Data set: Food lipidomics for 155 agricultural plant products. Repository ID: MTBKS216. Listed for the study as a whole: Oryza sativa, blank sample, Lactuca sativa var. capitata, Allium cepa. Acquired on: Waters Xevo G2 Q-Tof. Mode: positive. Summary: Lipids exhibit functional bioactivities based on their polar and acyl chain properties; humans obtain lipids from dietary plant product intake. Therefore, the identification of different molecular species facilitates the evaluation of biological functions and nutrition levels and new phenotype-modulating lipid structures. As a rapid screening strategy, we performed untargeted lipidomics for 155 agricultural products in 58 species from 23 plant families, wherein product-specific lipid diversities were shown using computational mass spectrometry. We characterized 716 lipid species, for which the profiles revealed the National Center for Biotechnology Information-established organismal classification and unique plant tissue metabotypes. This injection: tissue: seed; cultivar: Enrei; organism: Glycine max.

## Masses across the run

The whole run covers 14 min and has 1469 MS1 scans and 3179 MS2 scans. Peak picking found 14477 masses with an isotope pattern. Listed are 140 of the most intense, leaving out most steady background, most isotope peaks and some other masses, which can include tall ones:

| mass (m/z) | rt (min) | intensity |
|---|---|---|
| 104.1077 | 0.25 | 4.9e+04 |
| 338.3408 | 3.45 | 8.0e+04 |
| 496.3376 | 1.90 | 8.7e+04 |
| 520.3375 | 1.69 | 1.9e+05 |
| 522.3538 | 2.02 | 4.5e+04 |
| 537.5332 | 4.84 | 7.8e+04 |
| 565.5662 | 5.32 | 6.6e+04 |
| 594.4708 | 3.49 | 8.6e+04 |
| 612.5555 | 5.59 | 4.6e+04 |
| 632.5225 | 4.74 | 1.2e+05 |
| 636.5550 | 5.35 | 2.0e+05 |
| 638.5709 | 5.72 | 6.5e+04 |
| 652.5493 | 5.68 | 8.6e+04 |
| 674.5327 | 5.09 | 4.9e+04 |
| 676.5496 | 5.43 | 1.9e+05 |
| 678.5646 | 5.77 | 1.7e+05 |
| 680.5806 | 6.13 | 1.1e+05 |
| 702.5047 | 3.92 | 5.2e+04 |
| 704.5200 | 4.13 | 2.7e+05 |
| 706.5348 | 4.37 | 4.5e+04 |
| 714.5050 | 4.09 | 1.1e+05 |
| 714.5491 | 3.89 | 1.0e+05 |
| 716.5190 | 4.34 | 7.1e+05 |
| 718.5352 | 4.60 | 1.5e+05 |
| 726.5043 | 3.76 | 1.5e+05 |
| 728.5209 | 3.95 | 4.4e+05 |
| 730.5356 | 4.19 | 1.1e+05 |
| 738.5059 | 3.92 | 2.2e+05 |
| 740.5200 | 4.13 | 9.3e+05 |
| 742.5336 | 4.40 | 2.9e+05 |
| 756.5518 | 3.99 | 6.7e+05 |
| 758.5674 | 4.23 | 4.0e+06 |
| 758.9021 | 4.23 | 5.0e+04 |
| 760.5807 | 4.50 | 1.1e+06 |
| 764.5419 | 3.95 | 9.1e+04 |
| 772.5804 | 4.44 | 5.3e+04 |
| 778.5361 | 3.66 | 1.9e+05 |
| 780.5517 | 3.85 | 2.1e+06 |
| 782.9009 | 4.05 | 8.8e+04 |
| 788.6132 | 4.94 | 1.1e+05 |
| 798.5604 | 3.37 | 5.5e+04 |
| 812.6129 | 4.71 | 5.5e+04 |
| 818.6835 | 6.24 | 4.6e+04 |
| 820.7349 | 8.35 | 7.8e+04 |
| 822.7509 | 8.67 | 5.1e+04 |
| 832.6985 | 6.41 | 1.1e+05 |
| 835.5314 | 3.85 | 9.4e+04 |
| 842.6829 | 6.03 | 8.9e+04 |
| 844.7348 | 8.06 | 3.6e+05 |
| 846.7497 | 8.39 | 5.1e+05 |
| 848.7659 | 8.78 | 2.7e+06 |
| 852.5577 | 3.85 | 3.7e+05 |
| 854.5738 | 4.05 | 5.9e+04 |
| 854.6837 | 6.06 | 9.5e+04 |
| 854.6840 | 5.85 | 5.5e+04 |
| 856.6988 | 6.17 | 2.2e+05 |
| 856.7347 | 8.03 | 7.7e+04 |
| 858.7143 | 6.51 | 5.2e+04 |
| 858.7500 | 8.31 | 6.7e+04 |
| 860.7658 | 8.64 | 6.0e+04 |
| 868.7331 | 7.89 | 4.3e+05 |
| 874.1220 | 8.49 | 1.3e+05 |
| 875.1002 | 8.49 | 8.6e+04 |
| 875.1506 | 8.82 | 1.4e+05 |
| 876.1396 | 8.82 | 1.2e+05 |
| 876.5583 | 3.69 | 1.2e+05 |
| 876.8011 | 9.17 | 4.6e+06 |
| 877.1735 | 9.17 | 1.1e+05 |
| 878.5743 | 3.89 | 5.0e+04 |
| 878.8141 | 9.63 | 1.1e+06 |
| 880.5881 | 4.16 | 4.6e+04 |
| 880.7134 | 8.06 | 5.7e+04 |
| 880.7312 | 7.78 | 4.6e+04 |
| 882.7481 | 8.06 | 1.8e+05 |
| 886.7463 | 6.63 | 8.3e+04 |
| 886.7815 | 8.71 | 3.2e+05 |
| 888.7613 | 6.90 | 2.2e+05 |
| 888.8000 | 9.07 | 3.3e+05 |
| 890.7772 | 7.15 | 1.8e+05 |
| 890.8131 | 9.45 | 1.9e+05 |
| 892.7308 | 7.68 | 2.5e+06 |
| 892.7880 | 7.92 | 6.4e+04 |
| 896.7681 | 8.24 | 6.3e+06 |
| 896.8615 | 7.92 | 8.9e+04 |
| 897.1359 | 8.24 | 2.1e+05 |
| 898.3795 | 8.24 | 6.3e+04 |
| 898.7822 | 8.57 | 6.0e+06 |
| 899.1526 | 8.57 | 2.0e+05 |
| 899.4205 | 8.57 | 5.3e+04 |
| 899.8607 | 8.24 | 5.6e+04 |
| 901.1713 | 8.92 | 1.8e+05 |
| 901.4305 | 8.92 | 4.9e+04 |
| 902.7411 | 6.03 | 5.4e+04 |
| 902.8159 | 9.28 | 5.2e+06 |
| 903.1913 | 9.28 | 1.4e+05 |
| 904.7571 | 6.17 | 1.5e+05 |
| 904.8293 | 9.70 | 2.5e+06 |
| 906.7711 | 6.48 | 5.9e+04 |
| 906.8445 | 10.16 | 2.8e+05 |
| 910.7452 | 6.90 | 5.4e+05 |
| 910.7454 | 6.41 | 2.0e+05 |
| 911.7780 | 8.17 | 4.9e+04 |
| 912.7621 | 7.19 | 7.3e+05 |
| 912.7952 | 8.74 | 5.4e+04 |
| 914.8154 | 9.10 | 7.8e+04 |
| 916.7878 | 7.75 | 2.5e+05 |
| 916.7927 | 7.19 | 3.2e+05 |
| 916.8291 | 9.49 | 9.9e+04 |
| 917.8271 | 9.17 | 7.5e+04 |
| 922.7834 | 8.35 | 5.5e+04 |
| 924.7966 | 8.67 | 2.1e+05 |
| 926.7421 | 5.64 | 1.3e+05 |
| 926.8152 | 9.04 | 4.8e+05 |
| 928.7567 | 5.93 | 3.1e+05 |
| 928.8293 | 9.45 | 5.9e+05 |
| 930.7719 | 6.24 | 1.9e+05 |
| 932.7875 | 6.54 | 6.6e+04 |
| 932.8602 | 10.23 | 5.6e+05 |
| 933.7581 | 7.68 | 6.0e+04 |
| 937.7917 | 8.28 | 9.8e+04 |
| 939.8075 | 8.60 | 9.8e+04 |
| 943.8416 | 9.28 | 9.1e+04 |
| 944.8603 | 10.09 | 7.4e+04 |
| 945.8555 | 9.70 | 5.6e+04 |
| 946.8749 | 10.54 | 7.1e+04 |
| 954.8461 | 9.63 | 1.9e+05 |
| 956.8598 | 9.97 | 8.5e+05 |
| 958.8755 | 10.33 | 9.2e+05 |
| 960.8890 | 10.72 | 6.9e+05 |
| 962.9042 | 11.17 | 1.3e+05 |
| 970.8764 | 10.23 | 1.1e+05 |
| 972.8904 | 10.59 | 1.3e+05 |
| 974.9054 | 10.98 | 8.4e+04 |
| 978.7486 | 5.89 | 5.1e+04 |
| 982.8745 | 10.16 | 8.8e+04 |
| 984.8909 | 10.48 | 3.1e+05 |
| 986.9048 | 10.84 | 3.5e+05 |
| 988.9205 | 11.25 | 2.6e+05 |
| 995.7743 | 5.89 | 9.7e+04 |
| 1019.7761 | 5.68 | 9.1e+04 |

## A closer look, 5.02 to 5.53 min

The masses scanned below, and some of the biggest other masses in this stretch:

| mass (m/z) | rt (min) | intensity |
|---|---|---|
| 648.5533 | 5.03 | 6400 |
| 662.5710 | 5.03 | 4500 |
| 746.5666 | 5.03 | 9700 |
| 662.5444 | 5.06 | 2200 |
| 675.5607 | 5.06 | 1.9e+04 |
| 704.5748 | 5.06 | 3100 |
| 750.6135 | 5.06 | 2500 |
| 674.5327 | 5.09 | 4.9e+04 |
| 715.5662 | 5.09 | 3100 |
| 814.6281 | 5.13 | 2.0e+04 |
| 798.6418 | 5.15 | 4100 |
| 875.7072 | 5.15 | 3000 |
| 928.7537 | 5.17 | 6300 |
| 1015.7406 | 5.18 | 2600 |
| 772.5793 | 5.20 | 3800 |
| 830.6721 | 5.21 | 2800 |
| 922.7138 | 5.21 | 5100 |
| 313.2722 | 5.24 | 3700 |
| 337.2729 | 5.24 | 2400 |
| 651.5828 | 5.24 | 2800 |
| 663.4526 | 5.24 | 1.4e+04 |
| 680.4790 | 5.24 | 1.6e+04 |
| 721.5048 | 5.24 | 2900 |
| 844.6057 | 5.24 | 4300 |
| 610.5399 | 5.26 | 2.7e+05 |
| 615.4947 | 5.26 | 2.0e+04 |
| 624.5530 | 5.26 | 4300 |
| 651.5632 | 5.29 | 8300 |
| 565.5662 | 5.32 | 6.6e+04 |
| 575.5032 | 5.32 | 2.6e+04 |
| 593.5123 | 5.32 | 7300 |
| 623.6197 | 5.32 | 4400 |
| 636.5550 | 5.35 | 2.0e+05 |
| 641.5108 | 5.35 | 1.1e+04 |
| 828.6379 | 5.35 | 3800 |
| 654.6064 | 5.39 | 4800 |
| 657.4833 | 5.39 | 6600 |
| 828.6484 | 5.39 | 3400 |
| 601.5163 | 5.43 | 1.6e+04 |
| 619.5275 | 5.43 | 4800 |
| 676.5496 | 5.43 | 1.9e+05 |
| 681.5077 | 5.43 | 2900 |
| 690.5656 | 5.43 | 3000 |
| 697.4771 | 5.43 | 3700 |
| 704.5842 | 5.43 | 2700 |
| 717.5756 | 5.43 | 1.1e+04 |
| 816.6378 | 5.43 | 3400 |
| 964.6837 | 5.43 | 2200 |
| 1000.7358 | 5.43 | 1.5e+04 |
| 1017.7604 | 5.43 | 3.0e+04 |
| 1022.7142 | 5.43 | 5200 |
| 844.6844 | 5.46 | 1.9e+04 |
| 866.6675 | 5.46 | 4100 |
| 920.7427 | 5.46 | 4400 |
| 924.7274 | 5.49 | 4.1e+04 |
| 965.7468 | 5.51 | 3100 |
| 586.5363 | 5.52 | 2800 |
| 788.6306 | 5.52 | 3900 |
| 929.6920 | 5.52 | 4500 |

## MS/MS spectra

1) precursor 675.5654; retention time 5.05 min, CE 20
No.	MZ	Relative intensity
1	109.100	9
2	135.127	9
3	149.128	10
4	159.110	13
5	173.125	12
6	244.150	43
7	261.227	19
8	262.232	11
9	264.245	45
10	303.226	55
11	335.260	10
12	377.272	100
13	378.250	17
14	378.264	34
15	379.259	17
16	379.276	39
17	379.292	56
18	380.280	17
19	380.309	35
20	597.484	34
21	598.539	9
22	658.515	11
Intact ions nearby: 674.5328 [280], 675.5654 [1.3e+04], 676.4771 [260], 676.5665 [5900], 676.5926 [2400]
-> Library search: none. No formula scored well. Low-mass fragments fit 149.128 C6H17N2O2+, 109.100 C8H13+.

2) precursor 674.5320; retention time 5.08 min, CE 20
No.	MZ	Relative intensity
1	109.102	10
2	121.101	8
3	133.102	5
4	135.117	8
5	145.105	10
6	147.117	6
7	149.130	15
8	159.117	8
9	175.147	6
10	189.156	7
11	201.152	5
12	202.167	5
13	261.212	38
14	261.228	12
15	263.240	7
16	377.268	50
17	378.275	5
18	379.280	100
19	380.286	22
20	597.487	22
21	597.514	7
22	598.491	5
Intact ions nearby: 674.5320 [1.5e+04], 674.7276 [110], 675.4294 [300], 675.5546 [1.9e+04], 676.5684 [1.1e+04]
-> Composition C41H72NO6+; not identified further. A better scan would help confirm this. Some main peaks are unassigned, so the spectrum may be mixed.

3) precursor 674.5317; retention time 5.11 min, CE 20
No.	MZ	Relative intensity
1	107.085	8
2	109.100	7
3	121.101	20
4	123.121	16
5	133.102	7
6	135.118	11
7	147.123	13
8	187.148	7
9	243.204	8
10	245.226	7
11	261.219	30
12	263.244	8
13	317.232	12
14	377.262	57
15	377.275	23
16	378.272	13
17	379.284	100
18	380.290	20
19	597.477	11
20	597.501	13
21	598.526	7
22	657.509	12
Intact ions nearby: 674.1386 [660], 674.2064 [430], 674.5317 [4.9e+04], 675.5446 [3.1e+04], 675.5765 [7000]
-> Best ion formula, uncertain: C41H72NO6+.
Assigned peaks: m/z 107.085 C8H11+ | m/z 121.101 C9H13+ | m/z 133.102 C10H13+ | m/z 135.118 C10H15+ | m/z 187.148 C14H19+ | m/z 245.226 C18H29+ | m/z 317.232 C17H33O5+ | m/z 379.284 C23H39O4+ | m/z 380.290 C23H40O4+• | m/z 597.477 C38H63NO4+• | m/z 657.509 C41H69O6+

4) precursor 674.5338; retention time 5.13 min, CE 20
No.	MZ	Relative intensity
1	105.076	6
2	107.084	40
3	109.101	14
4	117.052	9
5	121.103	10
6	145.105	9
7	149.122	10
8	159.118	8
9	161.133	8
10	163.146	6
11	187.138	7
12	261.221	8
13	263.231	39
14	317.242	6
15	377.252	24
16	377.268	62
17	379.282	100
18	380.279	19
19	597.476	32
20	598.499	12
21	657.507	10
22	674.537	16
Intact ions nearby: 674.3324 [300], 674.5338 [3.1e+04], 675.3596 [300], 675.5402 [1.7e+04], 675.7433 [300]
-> Best ion formula, uncertain: C41H72NO6+.
Assigned peaks: m/z 109.101 C8H13+ | m/z 161.133 C12H17+ | m/z 261.221 C18H29O+ | m/z 377.268 C23H37O4+ | m/z 379.282 C23H39O4+ | m/z 380.279 C22H38NO4+ | m/z 597.476 C38H63NO4+• | m/z 598.499 C39H66O4+• | m/z 657.507 C41H69O6+ | m/z 674.537 C41H72NO6+ (precursor)

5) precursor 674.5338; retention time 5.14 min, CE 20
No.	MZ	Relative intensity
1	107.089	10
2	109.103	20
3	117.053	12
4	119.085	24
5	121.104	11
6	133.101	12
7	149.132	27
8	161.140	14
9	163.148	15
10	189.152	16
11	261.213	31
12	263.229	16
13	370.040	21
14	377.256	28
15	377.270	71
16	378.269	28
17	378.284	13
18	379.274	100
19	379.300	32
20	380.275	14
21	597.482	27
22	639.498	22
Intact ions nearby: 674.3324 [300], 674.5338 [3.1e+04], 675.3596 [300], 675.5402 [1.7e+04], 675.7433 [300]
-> Best ion formula, uncertain: C41H72NO6+.
Assigned peaks: m/z 119.085 C9H11+ | m/z 133.101 C10H13+ | m/z 149.132 C11H17+ | m/z 163.148 C12H19+ | m/z 189.152 C13H19N+• | m/z 377.256 C22H35NO4+• | m/z 377.270 C23H37O4+ | m/z 378.284 C19H40NO6+ | m/z 379.274 C22H37NO4+• | m/z 639.498 C41H67O5+

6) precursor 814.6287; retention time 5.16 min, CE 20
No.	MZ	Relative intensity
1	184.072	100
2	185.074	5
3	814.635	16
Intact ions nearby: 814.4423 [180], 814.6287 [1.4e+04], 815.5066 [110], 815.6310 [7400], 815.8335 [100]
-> Likely formula C46H88NO8P ([M+H]+, ion C46H89NO8P+).
Assigned peaks: m/z 184.072 C5H15NO4P+ | m/z 814.635 C46H89NO8P+ (precursor)

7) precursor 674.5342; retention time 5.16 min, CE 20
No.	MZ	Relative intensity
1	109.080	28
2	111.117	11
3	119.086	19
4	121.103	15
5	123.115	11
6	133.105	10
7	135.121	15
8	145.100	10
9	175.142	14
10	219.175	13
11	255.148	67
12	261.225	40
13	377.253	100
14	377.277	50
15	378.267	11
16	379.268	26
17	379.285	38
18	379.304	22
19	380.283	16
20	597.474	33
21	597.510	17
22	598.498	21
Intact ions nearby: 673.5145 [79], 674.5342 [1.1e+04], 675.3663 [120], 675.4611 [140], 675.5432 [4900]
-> Composition C41H72NO6+; not identified further. A better scan would help confirm this.

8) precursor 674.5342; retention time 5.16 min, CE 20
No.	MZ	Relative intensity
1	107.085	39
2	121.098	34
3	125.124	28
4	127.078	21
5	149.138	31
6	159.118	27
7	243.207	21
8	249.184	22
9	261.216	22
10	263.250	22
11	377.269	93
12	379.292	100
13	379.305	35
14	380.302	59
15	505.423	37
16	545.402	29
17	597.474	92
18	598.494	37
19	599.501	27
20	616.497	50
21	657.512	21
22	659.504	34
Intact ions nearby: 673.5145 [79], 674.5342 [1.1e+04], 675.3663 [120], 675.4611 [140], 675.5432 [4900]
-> Best ion formula, uncertain: C41H72NO6+.
Assigned peaks: m/z 107.085 C8H11+ | m/z 249.184 C16H25O2+ | m/z 377.269 C23H37O4+ | m/z 379.305 C20H43O6+ | m/z 380.302 C19H42NO6+ | m/z 505.423 C32H57O4+ | m/z 597.474 C38H63NO4+• | m/z 598.494 C39H66O4+• | m/z 599.501 C39H67O4+ | m/z 616.497 C38H66NO5+ | m/z 657.512 C41H69O6+

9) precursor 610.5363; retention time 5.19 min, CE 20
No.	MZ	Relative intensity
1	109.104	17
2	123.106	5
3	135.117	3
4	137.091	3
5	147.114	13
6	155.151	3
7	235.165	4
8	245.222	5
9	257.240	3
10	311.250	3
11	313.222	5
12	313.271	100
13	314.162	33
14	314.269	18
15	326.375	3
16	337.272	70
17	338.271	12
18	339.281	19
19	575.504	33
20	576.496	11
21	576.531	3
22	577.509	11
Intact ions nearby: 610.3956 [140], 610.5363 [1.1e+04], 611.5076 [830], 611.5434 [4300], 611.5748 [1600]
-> The fragments point to diacylglycerol: DG 16:0_18:2, C37H68O5, [M+NH4]+.
Assigned peaks: m/z 314.269 C18H36NO3+ | m/z 337.272 C21H37O3+ | m/z 338.271 C20H36NO3+ | m/z 575.504 C37H67O4+ | m/z 576.496 C36H66NO4+ | m/z 577.509 C36H67NO4+•

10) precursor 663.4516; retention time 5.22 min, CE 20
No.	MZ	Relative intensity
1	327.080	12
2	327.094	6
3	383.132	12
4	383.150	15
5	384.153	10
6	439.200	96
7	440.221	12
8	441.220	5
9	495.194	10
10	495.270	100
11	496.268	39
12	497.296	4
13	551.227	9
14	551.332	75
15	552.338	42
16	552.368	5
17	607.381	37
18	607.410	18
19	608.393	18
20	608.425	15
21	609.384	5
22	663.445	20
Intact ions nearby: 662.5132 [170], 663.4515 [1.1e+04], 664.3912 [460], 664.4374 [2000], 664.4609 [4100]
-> Composition C42H64O4P+; not identified further. A better scan would help confirm this.

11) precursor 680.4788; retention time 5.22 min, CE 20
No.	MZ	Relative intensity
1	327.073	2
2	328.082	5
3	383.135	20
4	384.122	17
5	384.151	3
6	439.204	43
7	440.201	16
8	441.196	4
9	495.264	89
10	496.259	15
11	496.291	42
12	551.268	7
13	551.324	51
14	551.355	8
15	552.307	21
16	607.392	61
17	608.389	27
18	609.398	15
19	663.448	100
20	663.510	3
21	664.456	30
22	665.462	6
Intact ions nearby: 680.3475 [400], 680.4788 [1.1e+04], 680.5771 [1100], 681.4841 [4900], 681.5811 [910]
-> Composition C42H67NO4P+; not identified further. Another ion of the same compound would help confirm this.

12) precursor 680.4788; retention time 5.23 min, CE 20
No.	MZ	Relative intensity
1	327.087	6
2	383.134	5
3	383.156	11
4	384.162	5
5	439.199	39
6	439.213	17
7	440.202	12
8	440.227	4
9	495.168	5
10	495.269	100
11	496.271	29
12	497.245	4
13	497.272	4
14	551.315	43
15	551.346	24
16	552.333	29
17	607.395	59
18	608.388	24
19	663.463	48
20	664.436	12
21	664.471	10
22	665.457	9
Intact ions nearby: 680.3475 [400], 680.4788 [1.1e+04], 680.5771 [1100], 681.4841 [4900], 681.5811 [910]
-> Composition C42H67NO4P+; not identified further. Another ion of the same compound would help confirm this.

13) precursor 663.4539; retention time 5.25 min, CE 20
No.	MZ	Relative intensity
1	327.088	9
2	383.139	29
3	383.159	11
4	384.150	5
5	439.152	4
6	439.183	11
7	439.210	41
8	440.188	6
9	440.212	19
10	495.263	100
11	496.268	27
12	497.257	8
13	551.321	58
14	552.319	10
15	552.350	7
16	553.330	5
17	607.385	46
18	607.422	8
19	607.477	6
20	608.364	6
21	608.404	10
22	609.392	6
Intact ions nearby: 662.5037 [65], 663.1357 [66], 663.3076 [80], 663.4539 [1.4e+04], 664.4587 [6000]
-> Composition C42H64O4P+; not identified further. A better scan would help confirm this. Some main peaks are unassigned, so the spectrum may be mixed.

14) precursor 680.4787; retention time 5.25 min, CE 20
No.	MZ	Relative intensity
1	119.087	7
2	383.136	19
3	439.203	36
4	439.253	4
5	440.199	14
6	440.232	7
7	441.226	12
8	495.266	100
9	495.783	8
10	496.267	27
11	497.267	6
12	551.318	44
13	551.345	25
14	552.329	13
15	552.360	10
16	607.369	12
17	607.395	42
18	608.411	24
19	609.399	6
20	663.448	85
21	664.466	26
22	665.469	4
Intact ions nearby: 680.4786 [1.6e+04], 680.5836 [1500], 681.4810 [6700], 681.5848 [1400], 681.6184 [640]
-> Composition C42H67NO4P+; not identified further. Another ion of the same compound would help confirm this.

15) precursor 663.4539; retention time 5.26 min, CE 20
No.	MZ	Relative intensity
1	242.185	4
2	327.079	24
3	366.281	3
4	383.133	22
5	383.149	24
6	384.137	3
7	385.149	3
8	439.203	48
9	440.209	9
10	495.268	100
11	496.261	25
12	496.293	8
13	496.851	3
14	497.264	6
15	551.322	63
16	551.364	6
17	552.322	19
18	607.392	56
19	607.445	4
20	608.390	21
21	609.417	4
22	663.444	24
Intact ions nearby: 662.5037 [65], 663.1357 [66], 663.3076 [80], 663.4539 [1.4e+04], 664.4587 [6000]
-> Likely Tris(2,4-di-tert-butylphenyl)phosphate, CC(C)(C)c1ccc(OP(=O)(Oc2ccc(C(C)(C)C)cc2C(C)(C)C)Oc2ccc(C(C)(C)C)cc2C(C)(C)C)c(C(C)(C)C)c1 (C42H63O4P, [M+H]+). Class: Organic phosphoric acids and derivatives.
Assigned peaks: m/z 439.203 C26H32O4P+ | m/z 495.268 C30H40O4P+ | m/z 551.364 C35H52O3P+ | m/z 607.392 C38H56O4P+
Possible structures for C42H63O4P [M+H]+ (probability): Tris(2,4-di-tert-butylphenyl)phosphate, CC(C)(C)c1ccc(OP(=O)(Oc2ccc(C(C)(C)C)cc2C(C)(C)C)Oc2ccc(C(C)(C)C)cc2C(C)(C)C)c(C(C)(C)C)c1: 82% | other: 18%

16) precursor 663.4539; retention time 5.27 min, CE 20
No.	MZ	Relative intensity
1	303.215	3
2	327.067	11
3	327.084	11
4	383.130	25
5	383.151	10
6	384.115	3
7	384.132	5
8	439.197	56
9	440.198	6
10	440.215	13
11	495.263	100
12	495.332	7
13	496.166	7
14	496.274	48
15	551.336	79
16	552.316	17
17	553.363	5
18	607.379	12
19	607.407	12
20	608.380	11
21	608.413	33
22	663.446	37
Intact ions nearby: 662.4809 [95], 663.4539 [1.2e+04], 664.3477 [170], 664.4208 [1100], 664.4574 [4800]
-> Composition C42H64O4P+; not identified further. A better scan would help confirm this.

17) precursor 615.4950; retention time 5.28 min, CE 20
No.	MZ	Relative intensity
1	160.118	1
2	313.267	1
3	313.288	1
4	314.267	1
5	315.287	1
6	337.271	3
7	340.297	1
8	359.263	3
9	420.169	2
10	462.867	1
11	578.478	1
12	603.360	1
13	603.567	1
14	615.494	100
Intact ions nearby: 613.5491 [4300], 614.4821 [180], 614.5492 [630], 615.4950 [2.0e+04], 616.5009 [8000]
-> Comes out with scan 9, and the two masses fit one molecule, C37H68O5, as [M+NH4]+ there and [M+Na]+ here. That would make the ion C37H68NaO5+.

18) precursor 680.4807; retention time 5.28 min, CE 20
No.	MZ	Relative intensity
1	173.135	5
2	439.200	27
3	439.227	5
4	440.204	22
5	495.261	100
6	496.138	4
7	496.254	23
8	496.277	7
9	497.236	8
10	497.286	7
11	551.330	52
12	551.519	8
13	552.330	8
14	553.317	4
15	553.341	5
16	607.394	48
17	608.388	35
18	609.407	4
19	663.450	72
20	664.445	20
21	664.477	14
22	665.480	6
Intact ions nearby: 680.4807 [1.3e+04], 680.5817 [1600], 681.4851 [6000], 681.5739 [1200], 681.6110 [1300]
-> Elutes with scan 15, and the two masses fit one molecule, C42H63O4P, as [M+H]+ there and [M+NH4]+ here. That would make the ion C42H67NO4P+.
Assigned peaks: m/z 551.330 C34H48O4P+ | m/z 551.519 C39H67O+ | m/z 553.341 C34H50O4P+ | m/z 607.394 C38H56O4P+ | m/z 608.388 C37H55NO4P+ | m/z 609.407 C38H58O4P+ | m/z 663.450 C42H64O4P+ | m/z 664.445 C41H63NO4P+

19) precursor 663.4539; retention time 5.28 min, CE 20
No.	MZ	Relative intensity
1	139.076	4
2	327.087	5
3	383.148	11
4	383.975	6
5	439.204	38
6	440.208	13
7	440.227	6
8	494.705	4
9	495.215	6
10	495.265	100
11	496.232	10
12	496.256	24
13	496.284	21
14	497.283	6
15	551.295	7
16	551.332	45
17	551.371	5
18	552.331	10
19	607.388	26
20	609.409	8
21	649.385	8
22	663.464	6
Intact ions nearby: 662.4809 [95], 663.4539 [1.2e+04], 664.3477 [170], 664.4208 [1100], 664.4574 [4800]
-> [M+H]+ of C42H63O4P; a weak lead is Tris(2,4-di-tert-butylphenyl)phosphate, CC(C)(C)c1ccc(OP(=O)(Oc2ccc(C(C)(C)C)cc2C(C)(C)C)Oc2ccc(C(C)(C)C)cc2C(C)(C)C)c(C(C)(C)C)c1 or something close to it.
Assigned peaks: m/z 439.204 C26H32O4P+ | m/z 495.265 C30H40O4P+ | m/z 497.283 C30H42O4P+ | m/z 607.388 C38H56O4P+ | m/z 609.409 C38H58O4P+
Possible structures for C42H63O4P [M+H]+ (probability): Tris(2,4-di-tert-butylphenyl)phosphate, CC(C)(C)c1ccc(OP(=O)(Oc2ccc(C(C)(C)C)cc2C(C)(C)C)Oc2ccc(C(C)(C)C)cc2C(C)(C)C)c(C(C)(C)C)c1: 31% | tris(3,5-ditert-butylphenyl) phosphate, CC(C)(C)c1cc(OP(=O)(Oc2cc(C(C)(C)C)cc(C(C)(C)C)c2)Oc2cc(C(C)(C)C)cc(C(C)(C)C)c2)cc(C(C)(C)C)c1: 5% | tris(3,4-ditert-butylphenyl) phosphate, CC(C)(C)c1ccc(OP(=O)(Oc2ccc(C(C)(C)C)c(C(C)(C)C)c2)Oc2ccc(C(C)(C)C)c(C(C)(C)C)c2)cc1C(C)(C)C: 3% | tris(2,5-ditert-butylphenyl) phosphate, CC(C)(C)c1ccc(C(C)(C)C)c(OP(=O)(Oc2cc(C(C)(C)C)ccc2C(C)(C)C)Oc2cc(C(C)(C)C)ccc2C(C)(C)C)c1: 3% | other: 58%

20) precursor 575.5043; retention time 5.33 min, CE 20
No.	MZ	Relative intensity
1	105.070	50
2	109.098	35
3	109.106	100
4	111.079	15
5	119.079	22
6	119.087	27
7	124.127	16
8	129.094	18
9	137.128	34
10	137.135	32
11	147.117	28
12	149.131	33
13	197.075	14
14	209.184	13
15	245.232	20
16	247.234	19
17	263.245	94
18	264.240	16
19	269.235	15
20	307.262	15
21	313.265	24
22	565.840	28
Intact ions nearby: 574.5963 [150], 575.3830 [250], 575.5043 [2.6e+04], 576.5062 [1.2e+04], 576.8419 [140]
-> Best ion formula, uncertain: C37H67O4+. A better scan would help confirm this.

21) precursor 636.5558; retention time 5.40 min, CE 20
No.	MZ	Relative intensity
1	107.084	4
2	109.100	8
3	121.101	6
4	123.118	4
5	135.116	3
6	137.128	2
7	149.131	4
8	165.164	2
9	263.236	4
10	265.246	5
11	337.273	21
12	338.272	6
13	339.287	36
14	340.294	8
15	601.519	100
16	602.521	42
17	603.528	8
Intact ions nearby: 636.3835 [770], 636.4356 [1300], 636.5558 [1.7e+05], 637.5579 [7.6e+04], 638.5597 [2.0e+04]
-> [M+NH4]+ of DG 18:1_18:2, C39H70O5 (rule-based lipid annotation).
Assigned peaks: m/z 109.100 C8H13+ | m/z 121.101 C9H13+ | m/z 337.273 C21H37O3+ | m/z 601.519 C39H69O4+

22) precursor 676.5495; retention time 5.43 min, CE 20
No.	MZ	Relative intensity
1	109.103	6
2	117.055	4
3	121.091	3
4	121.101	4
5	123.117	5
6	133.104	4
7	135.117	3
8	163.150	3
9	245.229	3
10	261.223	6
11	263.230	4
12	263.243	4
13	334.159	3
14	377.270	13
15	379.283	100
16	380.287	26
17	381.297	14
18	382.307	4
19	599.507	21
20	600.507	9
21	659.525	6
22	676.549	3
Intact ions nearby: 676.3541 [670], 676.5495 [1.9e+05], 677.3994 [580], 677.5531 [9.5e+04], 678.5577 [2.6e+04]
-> Best ion formula, uncertain: C41H74NO6+.
Assigned peaks: m/z 117.055 C5H9O3+ | m/z 123.117 C9H15+ | m/z 261.223 C18H29O+ | m/z 377.270 C23H37O4+ | m/z 379.283 C23H39O4+ | m/z 659.525 C41H71O6+ | m/z 676.549 C41H74NO6+ (precursor)

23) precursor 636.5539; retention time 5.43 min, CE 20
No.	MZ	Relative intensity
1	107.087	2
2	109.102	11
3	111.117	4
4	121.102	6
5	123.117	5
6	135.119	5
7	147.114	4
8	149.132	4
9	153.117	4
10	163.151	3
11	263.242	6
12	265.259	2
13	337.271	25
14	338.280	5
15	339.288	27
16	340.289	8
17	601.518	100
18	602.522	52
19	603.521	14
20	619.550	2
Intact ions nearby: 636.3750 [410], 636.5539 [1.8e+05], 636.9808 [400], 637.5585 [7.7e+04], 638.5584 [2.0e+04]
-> Lipid: DG 18:1_18:2 (C39H70O5, [M+NH4]+).
Assigned peaks: m/z 109.102 C8H13+ | m/z 121.102 C9H13+ | m/z 123.117 C9H15+ | m/z 339.288 C21H39O3+ | m/z 601.518 C39H69O4+

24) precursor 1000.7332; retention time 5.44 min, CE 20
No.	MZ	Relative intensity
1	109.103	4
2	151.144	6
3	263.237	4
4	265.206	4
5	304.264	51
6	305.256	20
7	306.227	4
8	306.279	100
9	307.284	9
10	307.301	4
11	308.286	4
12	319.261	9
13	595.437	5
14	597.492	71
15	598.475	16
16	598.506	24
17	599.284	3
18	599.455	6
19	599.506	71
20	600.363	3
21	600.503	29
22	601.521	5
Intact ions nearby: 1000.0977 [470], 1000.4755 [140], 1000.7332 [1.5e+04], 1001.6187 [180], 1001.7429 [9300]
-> Best ion formula, uncertain: C59H103NO9P+.
Assigned peaks: m/z 263.237 C18H31O+ | m/z 304.264 C20H34NO+ | m/z 306.279 C20H36NO+ | m/z 307.301 C21H39O+ | m/z 595.437 C38H59O5+ | m/z 598.506 C35H68NO6+ | m/z 601.521 C39H69O4+
Possible structures for C59H102NO9P [M+H]+ (probability): CCC=CCC=CCC=CCCCCCCCC(=O)OC(COC(=O)CCCCCCCC=CCC=CCCCCC)COP(=O)(O)OCCNC(=O)CCCCCCCC=CCC=CCCCCC: 12% | other: 88%

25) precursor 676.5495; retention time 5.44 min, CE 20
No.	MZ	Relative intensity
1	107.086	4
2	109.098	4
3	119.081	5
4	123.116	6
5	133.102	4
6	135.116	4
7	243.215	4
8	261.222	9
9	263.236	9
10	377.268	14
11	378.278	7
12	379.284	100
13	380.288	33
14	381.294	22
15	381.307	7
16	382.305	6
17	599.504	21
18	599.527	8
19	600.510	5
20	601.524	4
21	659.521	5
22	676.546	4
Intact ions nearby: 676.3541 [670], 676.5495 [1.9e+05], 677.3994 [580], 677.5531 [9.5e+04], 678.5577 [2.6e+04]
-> Best ion formula, uncertain: C41H74NO6+.
Assigned peaks: m/z 123.116 C9H15+ | m/z 133.102 C10H13+ | m/z 135.116 C10H15+ | m/z 261.222 C18H29O+ | m/z 263.236 C18H31O+ | m/z 377.268 C23H37O4+ | m/z 379.284 C23H39O4+ | m/z 599.504 C39H67O4+ | m/z 659.521 C41H71O6+ | m/z 676.546 C41H74NO6+ (precursor)

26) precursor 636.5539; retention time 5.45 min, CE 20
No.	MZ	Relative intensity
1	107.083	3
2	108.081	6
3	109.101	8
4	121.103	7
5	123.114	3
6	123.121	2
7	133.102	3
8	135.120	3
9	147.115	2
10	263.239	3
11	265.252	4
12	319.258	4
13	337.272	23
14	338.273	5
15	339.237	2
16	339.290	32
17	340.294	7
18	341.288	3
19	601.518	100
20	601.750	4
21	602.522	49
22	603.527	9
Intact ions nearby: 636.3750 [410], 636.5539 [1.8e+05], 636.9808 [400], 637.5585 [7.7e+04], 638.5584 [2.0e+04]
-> Lipid: DG 18:1_18:2 (C39H70O5, [M+NH4]+).
Assigned peaks: m/z 108.081 C7H10N+ | m/z 109.101 C8H13+ | m/z 265.252 C18H33O+ | m/z 337.272 C21H37O3+ | m/z 339.290 C21H39O3+ | m/z 601.518 C39H69O4+

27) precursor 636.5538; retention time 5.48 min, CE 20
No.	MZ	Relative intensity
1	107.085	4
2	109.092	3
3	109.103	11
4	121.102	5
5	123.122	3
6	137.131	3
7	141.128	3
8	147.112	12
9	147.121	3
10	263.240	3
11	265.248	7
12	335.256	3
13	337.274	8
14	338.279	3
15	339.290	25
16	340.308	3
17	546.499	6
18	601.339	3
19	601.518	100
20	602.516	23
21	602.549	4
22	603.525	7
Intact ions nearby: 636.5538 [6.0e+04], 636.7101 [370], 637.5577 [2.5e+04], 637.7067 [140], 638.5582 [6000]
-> Composition C39H74NO5+; not identified further. Class: Glycerolipids.
Assigned peaks: m/z 107.085 C8H11+ | m/z 121.102 C9H13+ | m/z 337.274 C21H37O3+ | m/z 339.290 C21H39O3+ | m/z 601.518 C39H69O4+ | m/z 602.516 C38H68NO4+

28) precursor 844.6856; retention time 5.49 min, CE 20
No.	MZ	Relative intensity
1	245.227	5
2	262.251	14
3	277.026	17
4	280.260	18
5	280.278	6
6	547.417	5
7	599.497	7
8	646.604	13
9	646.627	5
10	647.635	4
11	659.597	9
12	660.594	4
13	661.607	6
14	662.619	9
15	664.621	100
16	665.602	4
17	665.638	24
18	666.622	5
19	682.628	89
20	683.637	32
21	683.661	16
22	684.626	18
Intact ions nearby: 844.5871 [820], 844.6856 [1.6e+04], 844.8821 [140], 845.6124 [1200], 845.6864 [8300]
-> Likely formula C48H93NO10 ([M+H]+, ion C48H94NO10+). Class: Sphingolipids.
Assigned peaks: m/z 245.227 C18H29+ | m/z 646.604 C46H78O+• | m/z 646.627 C46H80N+ | m/z 647.635 C43H83O3+ | m/z 664.621 C42H82NO4+ | m/z 666.622 C45H80NO2+ | m/z 682.628 C46H82O3+• | m/z 683.637 C46H83O3+ | m/z 683.661 C46H85NO2+•

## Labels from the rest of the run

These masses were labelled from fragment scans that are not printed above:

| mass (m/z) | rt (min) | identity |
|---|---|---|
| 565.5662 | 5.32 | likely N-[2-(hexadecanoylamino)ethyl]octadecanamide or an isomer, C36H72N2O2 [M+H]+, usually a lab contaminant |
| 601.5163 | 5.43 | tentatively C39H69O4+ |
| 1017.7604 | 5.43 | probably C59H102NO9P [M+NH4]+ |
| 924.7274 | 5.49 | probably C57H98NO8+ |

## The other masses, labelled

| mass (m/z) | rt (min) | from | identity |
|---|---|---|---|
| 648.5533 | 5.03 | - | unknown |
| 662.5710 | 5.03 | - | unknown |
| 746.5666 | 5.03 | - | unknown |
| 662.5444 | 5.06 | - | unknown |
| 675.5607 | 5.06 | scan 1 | unknown |
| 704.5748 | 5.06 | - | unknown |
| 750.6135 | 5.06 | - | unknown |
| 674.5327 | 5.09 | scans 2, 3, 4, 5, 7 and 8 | probably C41H72NO6+ (the spectrum may be mixed) |
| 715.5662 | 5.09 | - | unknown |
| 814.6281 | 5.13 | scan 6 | probably C46H88NO8P [M+H]+ |
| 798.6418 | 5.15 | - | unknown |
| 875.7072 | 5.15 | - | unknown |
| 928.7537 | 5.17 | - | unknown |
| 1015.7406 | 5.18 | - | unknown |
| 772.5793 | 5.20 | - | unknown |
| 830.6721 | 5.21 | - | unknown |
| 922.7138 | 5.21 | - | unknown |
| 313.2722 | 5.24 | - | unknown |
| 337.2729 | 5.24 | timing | probably an in-source fragment of the molecule that gives 610.5399 (DG 16:0_18:2) |
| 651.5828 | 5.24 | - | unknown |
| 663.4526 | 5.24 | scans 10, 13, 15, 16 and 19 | likely Tris(2,4-di-tert-butylphenyl)phosphate, C42H63O4P [M+H]+, usually a lab contaminant |
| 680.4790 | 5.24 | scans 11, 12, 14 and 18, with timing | probably [M+NH4]+ of the molecule that gives 663.4526 (likely Tris(2,4-di-tert-butylphenyl)phosphate), usually a lab contaminant |
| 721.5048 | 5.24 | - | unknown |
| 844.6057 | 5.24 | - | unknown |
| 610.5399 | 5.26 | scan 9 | DG 16:0_18:2, C37H68O5 [M+NH4]+ |
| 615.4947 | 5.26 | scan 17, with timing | probably [M+Na]+ of the molecule that gives 610.5399 (DG 16:0_18:2) |
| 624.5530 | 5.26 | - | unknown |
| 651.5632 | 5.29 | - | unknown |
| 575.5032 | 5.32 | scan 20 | tentatively C37H67O4+ |
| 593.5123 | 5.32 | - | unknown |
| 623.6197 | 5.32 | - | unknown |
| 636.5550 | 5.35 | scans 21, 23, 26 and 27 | DG 18:1_18:2, C39H70O5 [M+NH4]+ |
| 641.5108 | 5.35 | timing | probably [M+Na]+ of the molecule that gives 636.5550 (DG 18:1_18:2) |
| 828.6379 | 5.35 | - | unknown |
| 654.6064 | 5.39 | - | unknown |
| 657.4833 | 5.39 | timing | probably [M+K]+ of the molecule that gives 636.5550 (DG 18:1_18:2) |
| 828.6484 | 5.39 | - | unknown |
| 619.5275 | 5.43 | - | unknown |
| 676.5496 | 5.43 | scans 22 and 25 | tentatively C41H74NO6+, which with 681.5077 and 697.4771 fits [M+NH4]+ of C41H70O6 |
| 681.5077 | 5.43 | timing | probably [M+Na]+ of the molecule that gives 676.5496 (tentatively C41H70O6) |
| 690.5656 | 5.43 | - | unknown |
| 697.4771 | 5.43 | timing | probably [M+K]+ of the molecule that gives 676.5496 (tentatively C41H70O6) |
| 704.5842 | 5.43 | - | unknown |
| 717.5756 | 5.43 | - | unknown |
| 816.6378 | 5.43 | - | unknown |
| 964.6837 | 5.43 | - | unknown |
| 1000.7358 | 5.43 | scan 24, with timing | probably [M+H]+ of the molecule that gives 1017.7604 (C59H102NO9P) |
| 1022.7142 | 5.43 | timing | probably [M+Na]+ of the molecule that gives 1017.7604 (C59H102NO9P) |
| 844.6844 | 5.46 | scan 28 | probably C48H93NO10 [M+H]+ |
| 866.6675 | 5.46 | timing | probably [M+Na]+ of the molecule that gives 844.6844 (C48H93NO10) |
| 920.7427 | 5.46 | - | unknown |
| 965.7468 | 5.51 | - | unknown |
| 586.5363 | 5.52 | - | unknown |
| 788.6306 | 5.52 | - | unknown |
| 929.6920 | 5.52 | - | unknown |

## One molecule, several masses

- At 5.24 min, 2 masses probably come from one molecule, likely Tris(2,4-di-tert-butylphenyl)phosphate (C42H63O4P), usually a lab contaminant: 663.4526 [M+H]+ and 680.4790 [M+NH4]+.
- At 5.26 min, 3 masses probably come from one molecule, DG 16:0_18:2 (C37H68O5): 610.5399 [M+NH4]+, 615.4947 [M+Na]+ and 337.2729 fragment.
- At 5.35 min, 3 masses probably come from one molecule, DG 18:1_18:2 (C39H70O5): 636.5550 [M+NH4]+, 641.5108 [M+Na]+ and 657.4833 [M+K]+.
- At 5.43 min, 3 masses probably come from one molecule, C59H102NO9P: 1017.7604 [M+NH4]+, 1000.7358 [M+H]+ and 1022.7142 [M+Na]+.
- At 5.43 min, 3 masses probably come from one molecule, C41H70O6: 676.5496 [M+NH4]+, 681.5077 [M+Na]+ and 697.4771 [M+K]+.
- At 5.46 min, 2 masses probably come from one molecule, C48H93NO10: 844.6844 [M+H]+ and 866.6675 [M+Na]+.